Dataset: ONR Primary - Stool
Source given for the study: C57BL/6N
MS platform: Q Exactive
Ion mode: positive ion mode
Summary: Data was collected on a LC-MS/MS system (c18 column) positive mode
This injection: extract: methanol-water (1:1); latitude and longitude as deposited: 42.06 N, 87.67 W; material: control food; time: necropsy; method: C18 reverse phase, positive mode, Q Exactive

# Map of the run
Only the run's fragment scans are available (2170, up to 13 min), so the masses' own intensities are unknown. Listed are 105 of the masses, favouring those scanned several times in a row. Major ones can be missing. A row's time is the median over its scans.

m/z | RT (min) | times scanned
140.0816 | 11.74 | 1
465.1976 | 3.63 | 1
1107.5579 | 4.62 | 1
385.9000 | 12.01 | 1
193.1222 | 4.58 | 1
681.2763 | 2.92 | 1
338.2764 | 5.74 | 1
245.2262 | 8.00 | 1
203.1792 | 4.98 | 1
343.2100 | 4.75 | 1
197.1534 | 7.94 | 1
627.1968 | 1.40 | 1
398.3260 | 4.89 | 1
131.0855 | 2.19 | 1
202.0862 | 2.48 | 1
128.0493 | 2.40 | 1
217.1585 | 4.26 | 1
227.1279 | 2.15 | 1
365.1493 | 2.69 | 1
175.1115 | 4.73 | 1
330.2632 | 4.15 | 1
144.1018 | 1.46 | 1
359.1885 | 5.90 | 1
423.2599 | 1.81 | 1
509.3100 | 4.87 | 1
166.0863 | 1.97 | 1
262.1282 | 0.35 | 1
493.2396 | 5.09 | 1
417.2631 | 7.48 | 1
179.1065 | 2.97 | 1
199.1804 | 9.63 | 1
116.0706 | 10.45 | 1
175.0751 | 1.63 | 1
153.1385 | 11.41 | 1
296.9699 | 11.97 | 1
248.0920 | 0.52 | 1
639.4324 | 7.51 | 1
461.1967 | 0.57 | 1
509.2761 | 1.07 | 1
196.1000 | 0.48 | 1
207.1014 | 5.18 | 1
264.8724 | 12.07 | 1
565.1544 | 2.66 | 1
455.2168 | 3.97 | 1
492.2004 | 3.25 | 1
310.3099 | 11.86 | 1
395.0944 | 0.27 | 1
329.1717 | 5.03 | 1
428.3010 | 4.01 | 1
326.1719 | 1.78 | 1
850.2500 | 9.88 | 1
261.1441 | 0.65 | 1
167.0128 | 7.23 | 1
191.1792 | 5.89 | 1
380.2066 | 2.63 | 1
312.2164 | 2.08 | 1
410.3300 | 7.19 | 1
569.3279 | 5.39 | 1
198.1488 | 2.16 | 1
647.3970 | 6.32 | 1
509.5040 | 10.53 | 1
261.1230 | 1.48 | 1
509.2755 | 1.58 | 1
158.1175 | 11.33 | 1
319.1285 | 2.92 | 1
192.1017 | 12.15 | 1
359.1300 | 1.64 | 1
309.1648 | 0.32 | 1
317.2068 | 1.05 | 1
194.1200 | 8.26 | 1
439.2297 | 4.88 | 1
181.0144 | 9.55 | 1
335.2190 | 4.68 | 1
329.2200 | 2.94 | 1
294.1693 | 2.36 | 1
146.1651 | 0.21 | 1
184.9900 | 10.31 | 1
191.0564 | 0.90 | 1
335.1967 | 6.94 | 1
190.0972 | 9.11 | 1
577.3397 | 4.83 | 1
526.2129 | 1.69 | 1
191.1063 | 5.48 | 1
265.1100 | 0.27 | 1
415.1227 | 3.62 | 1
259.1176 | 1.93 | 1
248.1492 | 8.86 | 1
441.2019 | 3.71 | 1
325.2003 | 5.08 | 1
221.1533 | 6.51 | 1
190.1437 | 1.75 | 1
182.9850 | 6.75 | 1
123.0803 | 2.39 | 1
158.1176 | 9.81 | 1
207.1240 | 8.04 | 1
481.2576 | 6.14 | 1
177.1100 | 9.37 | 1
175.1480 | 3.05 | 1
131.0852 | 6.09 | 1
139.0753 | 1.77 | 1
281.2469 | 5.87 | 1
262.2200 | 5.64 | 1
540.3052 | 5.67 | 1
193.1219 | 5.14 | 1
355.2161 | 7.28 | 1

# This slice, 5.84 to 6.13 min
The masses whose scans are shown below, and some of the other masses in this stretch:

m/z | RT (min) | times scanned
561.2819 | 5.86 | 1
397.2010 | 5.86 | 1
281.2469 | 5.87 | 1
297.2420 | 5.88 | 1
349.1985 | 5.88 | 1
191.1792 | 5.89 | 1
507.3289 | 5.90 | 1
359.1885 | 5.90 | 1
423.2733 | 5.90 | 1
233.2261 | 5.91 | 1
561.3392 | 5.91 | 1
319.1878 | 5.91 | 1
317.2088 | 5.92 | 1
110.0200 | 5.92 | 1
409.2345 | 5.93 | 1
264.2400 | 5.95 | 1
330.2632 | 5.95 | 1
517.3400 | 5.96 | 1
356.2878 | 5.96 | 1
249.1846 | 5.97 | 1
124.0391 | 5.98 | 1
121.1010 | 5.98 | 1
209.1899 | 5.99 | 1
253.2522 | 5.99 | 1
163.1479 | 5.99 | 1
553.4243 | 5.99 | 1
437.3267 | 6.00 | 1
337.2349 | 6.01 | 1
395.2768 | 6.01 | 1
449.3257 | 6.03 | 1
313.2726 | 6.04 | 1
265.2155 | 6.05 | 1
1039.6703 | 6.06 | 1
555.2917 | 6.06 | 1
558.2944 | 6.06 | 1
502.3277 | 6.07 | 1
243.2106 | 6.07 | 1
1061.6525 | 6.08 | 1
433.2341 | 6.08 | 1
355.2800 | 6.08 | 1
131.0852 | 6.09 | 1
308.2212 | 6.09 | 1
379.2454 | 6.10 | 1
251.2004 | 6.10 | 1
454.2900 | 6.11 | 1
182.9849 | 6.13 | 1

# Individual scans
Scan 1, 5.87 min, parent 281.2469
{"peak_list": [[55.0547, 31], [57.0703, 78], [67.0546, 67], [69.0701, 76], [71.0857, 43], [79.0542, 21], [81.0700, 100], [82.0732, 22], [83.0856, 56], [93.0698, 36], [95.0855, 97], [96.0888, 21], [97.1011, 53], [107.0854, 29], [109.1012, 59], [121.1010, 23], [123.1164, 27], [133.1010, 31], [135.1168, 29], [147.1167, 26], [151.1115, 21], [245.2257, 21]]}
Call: The ion is C18H33O2+. Confidence 1.00.
Assigned peaks: 55.0547 = C4H7+ | 57.0703 = C4H9+ | 67.0546 = C5H7+ | 69.0701 = C5H9+ | 71.0857 = C5H11+ | 79.0542 = C6H7+ | 81.0700 = C6H9+ | 83.0856 = C6H11+ | 93.0698 = C7H9+ | 95.0855 = C7H11+ | 97.1011 = C7H13+ | 107.0854 = C8H11+ | 109.1012 = C8H13+ | 121.1010 = C9H13+ | 123.1164 = C9H15+ | 133.1010 = C10H13+ | 135.1168 = C10H15+ | 147.1167 = C11H15+ | 151.1115 = C10H15O+ | 245.2257 = C18H29+ (loss of 2 H2O)

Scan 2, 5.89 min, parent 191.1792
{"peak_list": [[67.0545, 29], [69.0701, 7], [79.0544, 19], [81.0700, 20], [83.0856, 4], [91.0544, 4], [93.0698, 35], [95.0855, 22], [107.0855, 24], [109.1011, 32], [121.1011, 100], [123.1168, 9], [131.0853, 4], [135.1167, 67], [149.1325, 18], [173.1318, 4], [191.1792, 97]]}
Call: The ion is C14H23+. Confidence 1.00.
Assigned peaks: 67.0545 = C5H7+ | 69.0701 = C5H9+ | 79.0544 = C6H7+ | 81.0700 = C6H9+ | 83.0856 = C6H11+ | 91.0544 = C7H7+ | 93.0698 = C7H9+ (loss of C7H14) | 95.0855 = C7H11+ (loss of C7H12) | 107.0855 = C8H11+ (loss of C6H12) | 109.1011 = C8H13+ (loss of C6H10) | 121.1011 = C9H13+ (loss of C5H10) | 123.1168 = C9H15+ (loss of C5H8) | 135.1167 = C10H15+ (loss of C4H8) | 149.1325 = C11H17+ (loss of C3H6) | 191.1792 = C14H23+ (precursor)

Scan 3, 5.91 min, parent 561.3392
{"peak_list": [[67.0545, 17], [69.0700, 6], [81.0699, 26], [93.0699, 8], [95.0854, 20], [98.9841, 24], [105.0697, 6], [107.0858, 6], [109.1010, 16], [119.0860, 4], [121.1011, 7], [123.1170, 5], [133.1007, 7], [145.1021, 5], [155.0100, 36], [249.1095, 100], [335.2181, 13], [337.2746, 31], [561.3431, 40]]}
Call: Best ion formula, uncertain: C30H50NaO8+. Confidence 0.53.
Assigned peaks: 67.0545 = C5H7+ | 69.0700 = C5H9+ | 81.0699 = C6H9+ | 93.0699 = C7H9+ | 95.0854 = C7H11+ | 105.0697 = C8H9+ | 107.0858 = C8H11+ | 109.1010 = C8H13+ | 119.0860 = C9H11+ | 121.1011 = C9H13+ | 123.1170 = C9H15+ | 133.1007 = C10H13+ | 249.1095 = C12H18NaO4+ | 335.2181 = C18H32NaO4+ | 337.2746 = C21H37O3+ | 561.3431 = C30H50NaO8+ (precursor)

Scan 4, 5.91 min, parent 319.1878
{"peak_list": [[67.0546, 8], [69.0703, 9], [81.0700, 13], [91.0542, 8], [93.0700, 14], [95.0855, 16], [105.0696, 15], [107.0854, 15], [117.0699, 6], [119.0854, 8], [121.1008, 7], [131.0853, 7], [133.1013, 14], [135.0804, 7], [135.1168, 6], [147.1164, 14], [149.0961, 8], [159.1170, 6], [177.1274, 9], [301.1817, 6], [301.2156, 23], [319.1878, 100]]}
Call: Best ion formula, uncertain: C17H28NaO4+. Confidence 0.50.
Assigned peaks: 67.0546 = C5H7+ | 69.0703 = C5H9+ | 81.0700 = C6H9+ | 91.0542 = C7H7+ | 93.0700 = C7H9+ | 95.0855 = C7H11+ | 105.0696 = C8H9+ | 107.0854 = C8H11+ | 117.0699 = C9H9+ | 119.0854 = C9H11+ | 121.1008 = C9H13+ | 131.0853 = C10H11+ | 133.1013 = C10H13+ | 135.0804 = C9H11O+ | 135.1168 = C10H15+ | 147.1164 = C11H15+ | 149.0961 = C10H13O+ | 159.1170 = C12H15+ | 177.1274 = C12H17O+ | 319.1878 = C17H28NaO4+ (precursor)

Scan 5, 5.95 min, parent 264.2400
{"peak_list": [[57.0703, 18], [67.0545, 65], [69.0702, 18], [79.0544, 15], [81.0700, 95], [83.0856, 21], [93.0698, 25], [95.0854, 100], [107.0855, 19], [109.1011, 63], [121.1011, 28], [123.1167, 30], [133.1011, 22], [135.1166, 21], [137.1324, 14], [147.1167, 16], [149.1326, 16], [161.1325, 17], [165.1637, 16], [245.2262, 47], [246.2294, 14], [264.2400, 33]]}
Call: Ion C18H31O+, likely [M+H-H2O]+ of C18H32O2; structure open. What was isolated is the M+1 isotope of that ion. Confidence 0.87.

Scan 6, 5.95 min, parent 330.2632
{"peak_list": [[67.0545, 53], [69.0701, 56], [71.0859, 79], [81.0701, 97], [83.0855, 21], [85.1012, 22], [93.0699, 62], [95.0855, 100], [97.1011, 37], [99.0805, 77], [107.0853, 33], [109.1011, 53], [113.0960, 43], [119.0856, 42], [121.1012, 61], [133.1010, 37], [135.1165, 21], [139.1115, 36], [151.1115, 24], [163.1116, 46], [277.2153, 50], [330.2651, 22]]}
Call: [M+NH4]+ of C18H32O4; a weak lead is CCCCCC1OC1CC1OC1CCCCCCCC(=O)O or something close to it. Confidence 0.52.
Assigned peaks: 67.0545 = C5H7+ | 69.0701 = C5H9+ | 71.0859 = C5H11+ | 81.0701 = C6H9+ | 83.0855 = C6H11+ | 85.1012 = C6H13+ | 93.0699 = C7H9+ | 95.0855 = C7H11+ | 97.1011 = C7H13+ | 99.0805 = C6H11O+ | 107.0853 = C8H11+ | 109.1011 = C8H13+ | 113.0960 = C7H13O+ | 119.0856 = C9H11+ | 121.1012 = C9H13+ | 133.1010 = C10H13+ | 135.1165 = C10H15+ | 139.1115 = C9H15O+ | 151.1115 = C10H15O+ | 163.1116 = C11H15O+ | 277.2153 = C18H29O2+ (loss of 2 H2O + NH3) | 330.2651 = C18H36NO4+ (precursor)
Possible structures for C18H32O4 [M+NH4]+ (probability): CCCCCC1OC1CC1OC1CCCCCCCC(=O)O 41% | other 59%

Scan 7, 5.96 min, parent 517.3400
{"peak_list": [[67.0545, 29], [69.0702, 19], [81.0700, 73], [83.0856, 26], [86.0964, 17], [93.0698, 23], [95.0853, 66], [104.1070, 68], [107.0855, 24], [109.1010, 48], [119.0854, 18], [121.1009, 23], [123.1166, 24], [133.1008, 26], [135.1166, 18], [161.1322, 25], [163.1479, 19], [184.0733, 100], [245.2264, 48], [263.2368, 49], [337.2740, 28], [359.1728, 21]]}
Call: Best ion formula, uncertain: C26H50N2O6P+. Confidence 0.50.
Assigned peaks: 67.0545 = C5H7+ | 69.0702 = C5H9+ | 81.0700 = C6H9+ | 83.0856 = C6H11+ | 86.0964 = C5H12N+ | 93.0698 = C7H9+ | 95.0853 = C7H11+ | 104.1070 = C5H14NO+ | 107.0855 = C8H11+ | 109.1010 = C8H13+ | 119.0854 = C9H11+ | 121.1009 = C9H13+ | 123.1166 = C9H15+ | 133.1008 = C10H13+ | 135.1166 = C10H15+ | 161.1322 = C12H17+ | 163.1479 = C12H19+ | 184.0733 = C5H15NO4P+ | 245.2264 = C18H29+ | 263.2368 = C18H31O+ | 337.2740 = C21H37O3+ | 359.1728 = C16H28N2O5P+

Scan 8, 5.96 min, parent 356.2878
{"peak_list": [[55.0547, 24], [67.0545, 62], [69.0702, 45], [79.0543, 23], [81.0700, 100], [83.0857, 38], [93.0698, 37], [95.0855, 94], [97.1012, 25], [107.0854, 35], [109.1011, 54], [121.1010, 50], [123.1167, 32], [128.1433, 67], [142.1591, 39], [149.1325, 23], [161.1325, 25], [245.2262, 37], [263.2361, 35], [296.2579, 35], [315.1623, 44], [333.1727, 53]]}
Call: Fragments with one fitting formula: 149.1325 C11H17+, 142.1591 C9H20N+, 128.1433 C8H18N+, 123.1167 C9H15+, 121.1010 C9H13+, 109.1011 C8H13+, 107.0854 C8H11+, 97.1012 C7H13+, 95.0855 C7H11+, 93.0698 C7H9+, 83.0857 C6H11+, 81.0700 C6H9+, 79.0543 C6H7+, 69.0702 C5H9+, 67.0545 C5H7+, 55.0547 C4H7+.

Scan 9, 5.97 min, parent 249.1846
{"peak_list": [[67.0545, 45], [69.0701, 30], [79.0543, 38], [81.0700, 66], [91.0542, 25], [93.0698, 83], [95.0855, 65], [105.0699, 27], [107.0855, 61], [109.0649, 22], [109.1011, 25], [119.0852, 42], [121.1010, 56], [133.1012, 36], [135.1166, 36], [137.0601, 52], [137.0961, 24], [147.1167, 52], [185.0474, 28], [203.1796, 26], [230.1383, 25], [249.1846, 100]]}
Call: The ion is C16H25O2+. Confidence 1.00.
Assigned peaks: 67.0545 = C5H7+ | 69.0701 = C5H9+ | 79.0543 = C6H7+ | 81.0700 = C6H9+ | 91.0542 = C7H7+ | 93.0698 = C7H9+ | 95.0855 = C7H11+ | 105.0699 = C8H9+ | 107.0855 = C8H11+ | 109.0649 = C7H9O+ | 109.1011 = C8H13+ | 119.0852 = C9H11+ | 121.1010 = C9H13+ | 133.1012 = C10H13+ | 135.1166 = C10H15+ | 137.0601 = C8H9O2+ | 137.0961 = C9H13O+ | 147.1167 = C11H15+ | 203.1796 = C15H23+ (loss of CH2O2) | 249.1846 = C16H25O2+ (precursor)

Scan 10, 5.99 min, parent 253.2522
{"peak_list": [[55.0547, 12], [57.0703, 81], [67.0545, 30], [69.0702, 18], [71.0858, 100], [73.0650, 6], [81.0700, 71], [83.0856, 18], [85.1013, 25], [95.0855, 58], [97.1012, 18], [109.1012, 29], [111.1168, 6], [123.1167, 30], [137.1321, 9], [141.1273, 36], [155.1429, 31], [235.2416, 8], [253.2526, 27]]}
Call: The ion is C17H33O+. Confidence 1.00.
Assigned peaks: 55.0547 = C4H7+ | 57.0703 = C4H9+ | 67.0545 = C5H7+ | 69.0702 = C5H9+ | 71.0858 = C5H11+ | 73.0650 = C4H9O+ | 81.0700 = C6H9+ | 83.0856 = C6H11+ | 85.1013 = C6H13+ | 95.0855 = C7H11+ | 97.1012 = C7H13+ | 109.1012 = C8H13+ | 111.1168 = C8H15+ | 123.1167 = C9H15+ | 137.1321 = C10H17+ | 141.1273 = C9H17O+ | 155.1429 = C10H19O+ (loss of C7H14) | 235.2416 = C17H31+ (loss of H2O) | 253.2526 = C17H33O+ (precursor)

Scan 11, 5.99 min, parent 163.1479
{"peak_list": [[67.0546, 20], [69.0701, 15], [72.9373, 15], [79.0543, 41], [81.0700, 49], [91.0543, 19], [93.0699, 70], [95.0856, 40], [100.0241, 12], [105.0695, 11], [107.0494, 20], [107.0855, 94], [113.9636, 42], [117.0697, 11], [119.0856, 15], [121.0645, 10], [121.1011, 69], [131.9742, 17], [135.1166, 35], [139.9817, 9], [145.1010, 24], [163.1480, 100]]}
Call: The ion is C12H19+. Confidence 0.99.
Assigned peaks: 67.0546 = C5H7+ (loss of C7H12) | 69.0701 = C5H9+ (loss of C7H10) | 79.0543 = C6H7+ (loss of C6H12) | 81.0700 = C6H9+ (loss of C6H10) | 91.0543 = C7H7+ (loss of C5H12) | 93.0699 = C7H9+ (loss of C5H10) | 95.0856 = C7H11+ (loss of C5H8) | 105.0695 = C8H9+ (loss of C4H10) | 107.0855 = C8H11+ (loss of C4H8) | 119.0856 = C9H11+ (loss of C3H8) | 121.1011 = C9H13+ (loss of C3H6) | 135.1166 = C10H15+ (loss of C2H4) | 163.1480 = C12H19+ (precursor)

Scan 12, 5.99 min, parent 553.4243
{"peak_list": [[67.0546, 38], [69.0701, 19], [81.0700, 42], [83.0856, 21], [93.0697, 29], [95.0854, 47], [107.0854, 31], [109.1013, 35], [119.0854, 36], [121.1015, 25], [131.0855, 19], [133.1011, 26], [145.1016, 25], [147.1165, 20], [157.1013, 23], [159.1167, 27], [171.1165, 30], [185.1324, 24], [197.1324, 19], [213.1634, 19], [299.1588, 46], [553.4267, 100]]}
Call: Best ion formula, uncertain: C36H57O4+. Confidence 0.52.
Assigned peaks: 67.0546 = C5H7+ | 69.0701 = C5H9+ | 81.0700 = C6H9+ | 83.0856 = C6H11+ | 93.0697 = C7H9+ | 95.0854 = C7H11+ | 107.0854 = C8H11+ | 109.1013 = C8H13+ | 119.0854 = C9H11+ | 121.1015 = C9H13+ | 131.0855 = C10H11+ | 133.1011 = C10H13+ | 145.1016 = C11H13+ | 147.1165 = C11H15+ | 157.1013 = C12H13+ | 159.1167 = C12H15+ | 171.1165 = C13H15+ | 185.1324 = C14H17+ | 197.1324 = C15H17+ | 213.1634 = C16H21+ | 553.4267 = C36H57O4+ (precursor)

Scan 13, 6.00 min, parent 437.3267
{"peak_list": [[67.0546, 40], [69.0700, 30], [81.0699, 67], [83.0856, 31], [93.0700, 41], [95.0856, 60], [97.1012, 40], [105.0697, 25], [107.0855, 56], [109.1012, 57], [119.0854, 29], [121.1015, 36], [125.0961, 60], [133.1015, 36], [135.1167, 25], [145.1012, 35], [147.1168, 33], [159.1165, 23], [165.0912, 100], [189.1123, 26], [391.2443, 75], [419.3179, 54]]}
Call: Fragments with one fitting formula: 165.0912 C10H13O2+, 159.1165 C12H15+, 147.1168 C11H15+, 145.1012 C11H13+, 135.1167 C10H15+, 133.1015 C10H13+, 125.0961 C8H13O+, 121.1015 C9H13+, 119.0854 C9H11+, 109.1012 C8H13+, 107.0855 C8H11+, 105.0697 C8H9+, 97.1012 C7H13+, 95.0856 C7H11+, 93.0700 C7H9+, 83.0856 C6H11+, 81.0699 C6H9+, 69.0700 C5H9+, 67.0546 C5H7+.

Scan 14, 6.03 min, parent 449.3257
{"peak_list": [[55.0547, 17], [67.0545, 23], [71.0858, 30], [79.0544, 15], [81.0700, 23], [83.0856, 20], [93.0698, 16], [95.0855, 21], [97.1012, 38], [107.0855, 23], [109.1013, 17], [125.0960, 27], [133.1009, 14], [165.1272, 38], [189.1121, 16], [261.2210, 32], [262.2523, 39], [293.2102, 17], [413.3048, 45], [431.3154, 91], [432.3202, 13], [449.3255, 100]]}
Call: The ion is C27H45O5+. Confidence 0.92.
Assigned peaks: 55.0547 = C4H7+ | 67.0545 = C5H7+ | 71.0858 = C5H11+ | 79.0544 = C6H7+ | 81.0700 = C6H9+ | 83.0856 = C6H11+ | 93.0698 = C7H9+ | 95.0855 = C7H11+ | 97.1012 = C7H13+ | 107.0855 = C8H11+ | 109.1013 = C8H13+ | 125.0960 = C8H13O+ | 133.1009 = C10H13+ | 165.1272 = C11H17O+ | 189.1121 = C9H17O4+ | 261.2210 = C18H29O+ | 293.2102 = C18H29O3+ | 413.3048 = C27H41O3+ (loss of 2 H2O) | 431.3154 = C27H43O4+ (loss of H2O) | 449.3255 = C27H45O5+ (precursor)

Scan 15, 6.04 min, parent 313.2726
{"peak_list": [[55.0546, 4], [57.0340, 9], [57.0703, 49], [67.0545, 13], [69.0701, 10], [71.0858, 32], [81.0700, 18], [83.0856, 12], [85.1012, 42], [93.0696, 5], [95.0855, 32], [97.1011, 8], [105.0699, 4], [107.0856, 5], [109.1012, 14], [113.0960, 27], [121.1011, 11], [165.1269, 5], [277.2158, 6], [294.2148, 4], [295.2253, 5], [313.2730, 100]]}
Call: The ion is C19H37O3+. Confidence 1.00. Likely class: Glycerolipids.
Assigned peaks: 55.0546 = C4H7+ | 57.0340 = C3H5O+ | 57.0703 = C4H9+ | 67.0545 = C5H7+ | 69.0701 = C5H9+ | 71.0858 = C5H11+ | 81.0700 = C6H9+ | 83.0856 = C6H11+ | 85.1012 = C6H13+ | 93.0696 = C7H9+ | 95.0855 = C7H11+ | 97.1011 = C7H13+ | 105.0699 = C8H9+ | 107.0856 = C8H11+ | 109.1012 = C8H13+ | 113.0960 = C7H13O+ | 121.1011 = C9H13+ | 165.1269 = C11H17O+ | 313.2730 = C19H37O3+ (precursor)

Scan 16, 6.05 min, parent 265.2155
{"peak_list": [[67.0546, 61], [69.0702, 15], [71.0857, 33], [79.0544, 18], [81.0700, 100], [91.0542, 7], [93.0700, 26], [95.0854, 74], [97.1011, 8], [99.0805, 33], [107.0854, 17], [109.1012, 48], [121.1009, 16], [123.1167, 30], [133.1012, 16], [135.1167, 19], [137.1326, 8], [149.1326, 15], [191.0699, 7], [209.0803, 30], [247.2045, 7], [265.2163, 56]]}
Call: The ion is C17H29O2+. Confidence 1.00.
Assigned peaks: 67.0546 = C5H7+ | 69.0702 = C5H9+ | 71.0857 = C5H11+ | 79.0544 = C6H7+ | 81.0700 = C6H9+ | 91.0542 = C7H7+ | 93.0700 = C7H9+ | 95.0854 = C7H11+ | 97.1011 = C7H13+ | 99.0805 = C6H11O+ | 107.0854 = C8H11+ | 109.1012 = C8H13+ | 121.1009 = C9H13+ | 123.1167 = C9H15+ | 133.1012 = C10H13+ | 135.1167 = C10H15+ | 137.1326 = C10H17+ | 149.1326 = C11H17+ | 247.2045 = C17H27O+ (loss of H2O) | 265.2163 = C17H29O2+ (precursor)

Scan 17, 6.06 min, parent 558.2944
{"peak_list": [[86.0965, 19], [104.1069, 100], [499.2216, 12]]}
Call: Tentatively the lipid LPC 18:2 (C26H50NO7P, [M+K]+). Confidence 0.58.
Assigned peaks: 86.0965 = C5H12N+ | 104.1069 = C5H14NO+ | 499.2216 = C23H41KO7P+ (loss of C3H9N)

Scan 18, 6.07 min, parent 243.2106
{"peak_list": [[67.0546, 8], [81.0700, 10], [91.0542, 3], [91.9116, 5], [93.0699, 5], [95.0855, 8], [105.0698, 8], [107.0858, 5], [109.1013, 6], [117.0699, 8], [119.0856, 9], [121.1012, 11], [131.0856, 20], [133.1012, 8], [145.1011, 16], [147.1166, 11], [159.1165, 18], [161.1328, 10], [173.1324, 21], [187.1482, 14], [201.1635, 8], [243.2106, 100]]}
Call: The ion is C18H27+. Confidence 1.00.
Assigned peaks: 67.0546 = C5H7+ | 81.0700 = C6H9+ | 91.0542 = C7H7+ | 93.0699 = C7H9+ | 95.0855 = C7H11+ | 105.0698 = C8H9+ | 107.0858 = C8H11+ | 109.1013 = C8H13+ | 117.0699 = C9H9+ | 119.0856 = C9H11+ | 121.1012 = C9H13+ | 131.0856 = C10H11+ | 133.1012 = C10H13+ | 145.1011 = C11H13+ (loss of C7H14) | 147.1166 = C11H15+ (loss of C7H12) | 159.1165 = C12H15+ (loss of C6H12) | 161.1328 = C12H17+ (loss of C6H10) | 173.1324 = C13H17+ (loss of C5H10) | 187.1482 = C14H19+ (loss of C4H8) | 201.1635 = C15H21+ (loss of C3H6) | 243.2106 = C18H27+ (precursor)

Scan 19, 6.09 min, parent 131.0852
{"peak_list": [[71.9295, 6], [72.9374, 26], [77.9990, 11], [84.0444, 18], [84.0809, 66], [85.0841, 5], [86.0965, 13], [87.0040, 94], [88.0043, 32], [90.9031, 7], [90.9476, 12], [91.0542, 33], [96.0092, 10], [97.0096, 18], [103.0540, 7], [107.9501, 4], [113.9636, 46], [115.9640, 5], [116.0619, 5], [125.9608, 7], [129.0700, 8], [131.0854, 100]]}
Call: Fragments with one fitting formula: 129.0700 C10H9+, 103.0540 C8H7+, 91.0542 C7H7+.

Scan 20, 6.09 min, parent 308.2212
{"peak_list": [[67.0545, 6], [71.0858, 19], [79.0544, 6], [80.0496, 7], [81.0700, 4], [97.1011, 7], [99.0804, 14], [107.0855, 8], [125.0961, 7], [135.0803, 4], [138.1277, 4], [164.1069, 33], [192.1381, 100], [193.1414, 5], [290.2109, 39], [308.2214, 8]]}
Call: Ion C18H30NO3+, likely [M+H]+ of C18H29NO3; structure open. Confidence 0.94.
Assigned peaks: 67.0545 = C5H7+ | 71.0858 = C5H11+ | 79.0544 = C6H7+ | 80.0496 = C5H6N+ | 81.0700 = C6H9+ | 97.1011 = C7H13+ | 99.0804 = C6H11O+ | 107.0855 = C8H11+ | 125.0961 = C8H13O+ | 135.0803 = C9H11O+ | 138.1277 = C9H16N+ | 164.1069 = C10H14NO+ | 192.1381 = C12H18NO+ | 290.2109 = C18H28NO2+ (loss of H2O) | 308.2214 = C18H30NO3+ (precursor)

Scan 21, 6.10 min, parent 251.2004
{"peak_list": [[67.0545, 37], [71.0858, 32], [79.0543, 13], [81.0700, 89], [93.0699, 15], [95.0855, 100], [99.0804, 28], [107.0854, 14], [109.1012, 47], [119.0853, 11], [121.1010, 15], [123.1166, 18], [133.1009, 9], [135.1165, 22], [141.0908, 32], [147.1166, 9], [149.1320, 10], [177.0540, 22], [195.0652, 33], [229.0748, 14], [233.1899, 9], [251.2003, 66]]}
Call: The ion is C16H27O2+. Confidence 1.00.
Assigned peaks: 67.0545 = C5H7+ | 71.0858 = C5H11+ | 79.0543 = C6H7+ | 81.0700 = C6H9+ | 93.0699 = C7H9+ | 95.0855 = C7H11+ | 99.0804 = C6H11O+ | 107.0854 = C8H11+ | 109.1012 = C8H13+ | 119.0853 = C9H11+ | 121.1010 = C9H13+ | 123.1166 = C9H15+ | 133.1009 = C10H13+ | 135.1165 = C10H15+ | 141.0908 = C8H13O2+ | 147.1166 = C11H15+ | 149.1320 = C11H17+ | 233.1899 = C16H25O+ (loss of H2O) | 251.2003 = C16H27O2+ (precursor)

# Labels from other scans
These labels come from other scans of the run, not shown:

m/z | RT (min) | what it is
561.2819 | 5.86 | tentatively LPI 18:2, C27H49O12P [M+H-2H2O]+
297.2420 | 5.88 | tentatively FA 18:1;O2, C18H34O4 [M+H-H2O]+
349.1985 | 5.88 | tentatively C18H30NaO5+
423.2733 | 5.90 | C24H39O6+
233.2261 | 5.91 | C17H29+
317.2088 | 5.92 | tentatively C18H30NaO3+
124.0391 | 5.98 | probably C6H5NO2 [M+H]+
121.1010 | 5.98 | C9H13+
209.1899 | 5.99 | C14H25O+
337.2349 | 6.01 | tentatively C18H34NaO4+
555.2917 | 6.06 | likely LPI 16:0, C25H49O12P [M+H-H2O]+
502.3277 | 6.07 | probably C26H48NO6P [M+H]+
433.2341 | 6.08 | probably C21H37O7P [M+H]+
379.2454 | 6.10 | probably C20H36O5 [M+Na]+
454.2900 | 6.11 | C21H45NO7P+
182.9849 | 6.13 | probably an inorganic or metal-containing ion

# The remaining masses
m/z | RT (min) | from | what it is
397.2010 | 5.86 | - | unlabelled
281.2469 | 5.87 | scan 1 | C18H33O2+
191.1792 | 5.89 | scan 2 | C14H23+
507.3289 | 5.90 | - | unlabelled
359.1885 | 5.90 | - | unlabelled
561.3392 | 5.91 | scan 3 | tentatively C30H50NaO8+
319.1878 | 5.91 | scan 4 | tentatively C17H28NaO4+
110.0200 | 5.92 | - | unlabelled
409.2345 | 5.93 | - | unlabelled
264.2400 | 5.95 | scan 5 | perhaps an isotope peak of C18H31O+
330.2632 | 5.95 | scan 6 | tentatively CCCCCC1OC1CC1OC1CCCCCCCC(=O)O or an isomer, C18H32O4 [M+NH4]+
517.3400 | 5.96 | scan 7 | tentatively C26H50N2O6P+
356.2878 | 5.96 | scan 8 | unlabelled
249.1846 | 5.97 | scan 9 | C16H25O2+
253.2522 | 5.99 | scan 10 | C17H33O+
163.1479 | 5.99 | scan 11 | C12H19+
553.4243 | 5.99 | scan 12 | tentatively C36H57O4+
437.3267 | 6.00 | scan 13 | unlabelled
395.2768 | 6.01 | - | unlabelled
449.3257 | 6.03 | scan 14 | C27H45O5+
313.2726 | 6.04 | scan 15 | C19H37O3+
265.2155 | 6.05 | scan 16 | C17H29O2+
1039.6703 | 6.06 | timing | probably [2M+H]+ of the molecule that gives 558.2944 (tentatively LPC 18:2)
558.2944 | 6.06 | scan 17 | tentatively LPC 18:2, C26H50NO7P [M+K]+
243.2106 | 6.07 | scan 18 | C18H27+
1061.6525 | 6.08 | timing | probably [2M+Na]+ of the molecule that gives 558.2944 (tentatively LPC 18:2)
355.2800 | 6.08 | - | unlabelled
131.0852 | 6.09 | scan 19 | unlabelled
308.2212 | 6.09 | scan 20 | probably C18H29NO3 [M+H]+
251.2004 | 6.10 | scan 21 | C16H27O2+

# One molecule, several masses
- At 6.06 min, 3 masses probably come from one molecule, tentatively LPC 18:2 (C26H50NO7P): 558.2944 [M+K]+, 1039.6703 [2M+H]+ and 1061.6525 [2M+Na]+.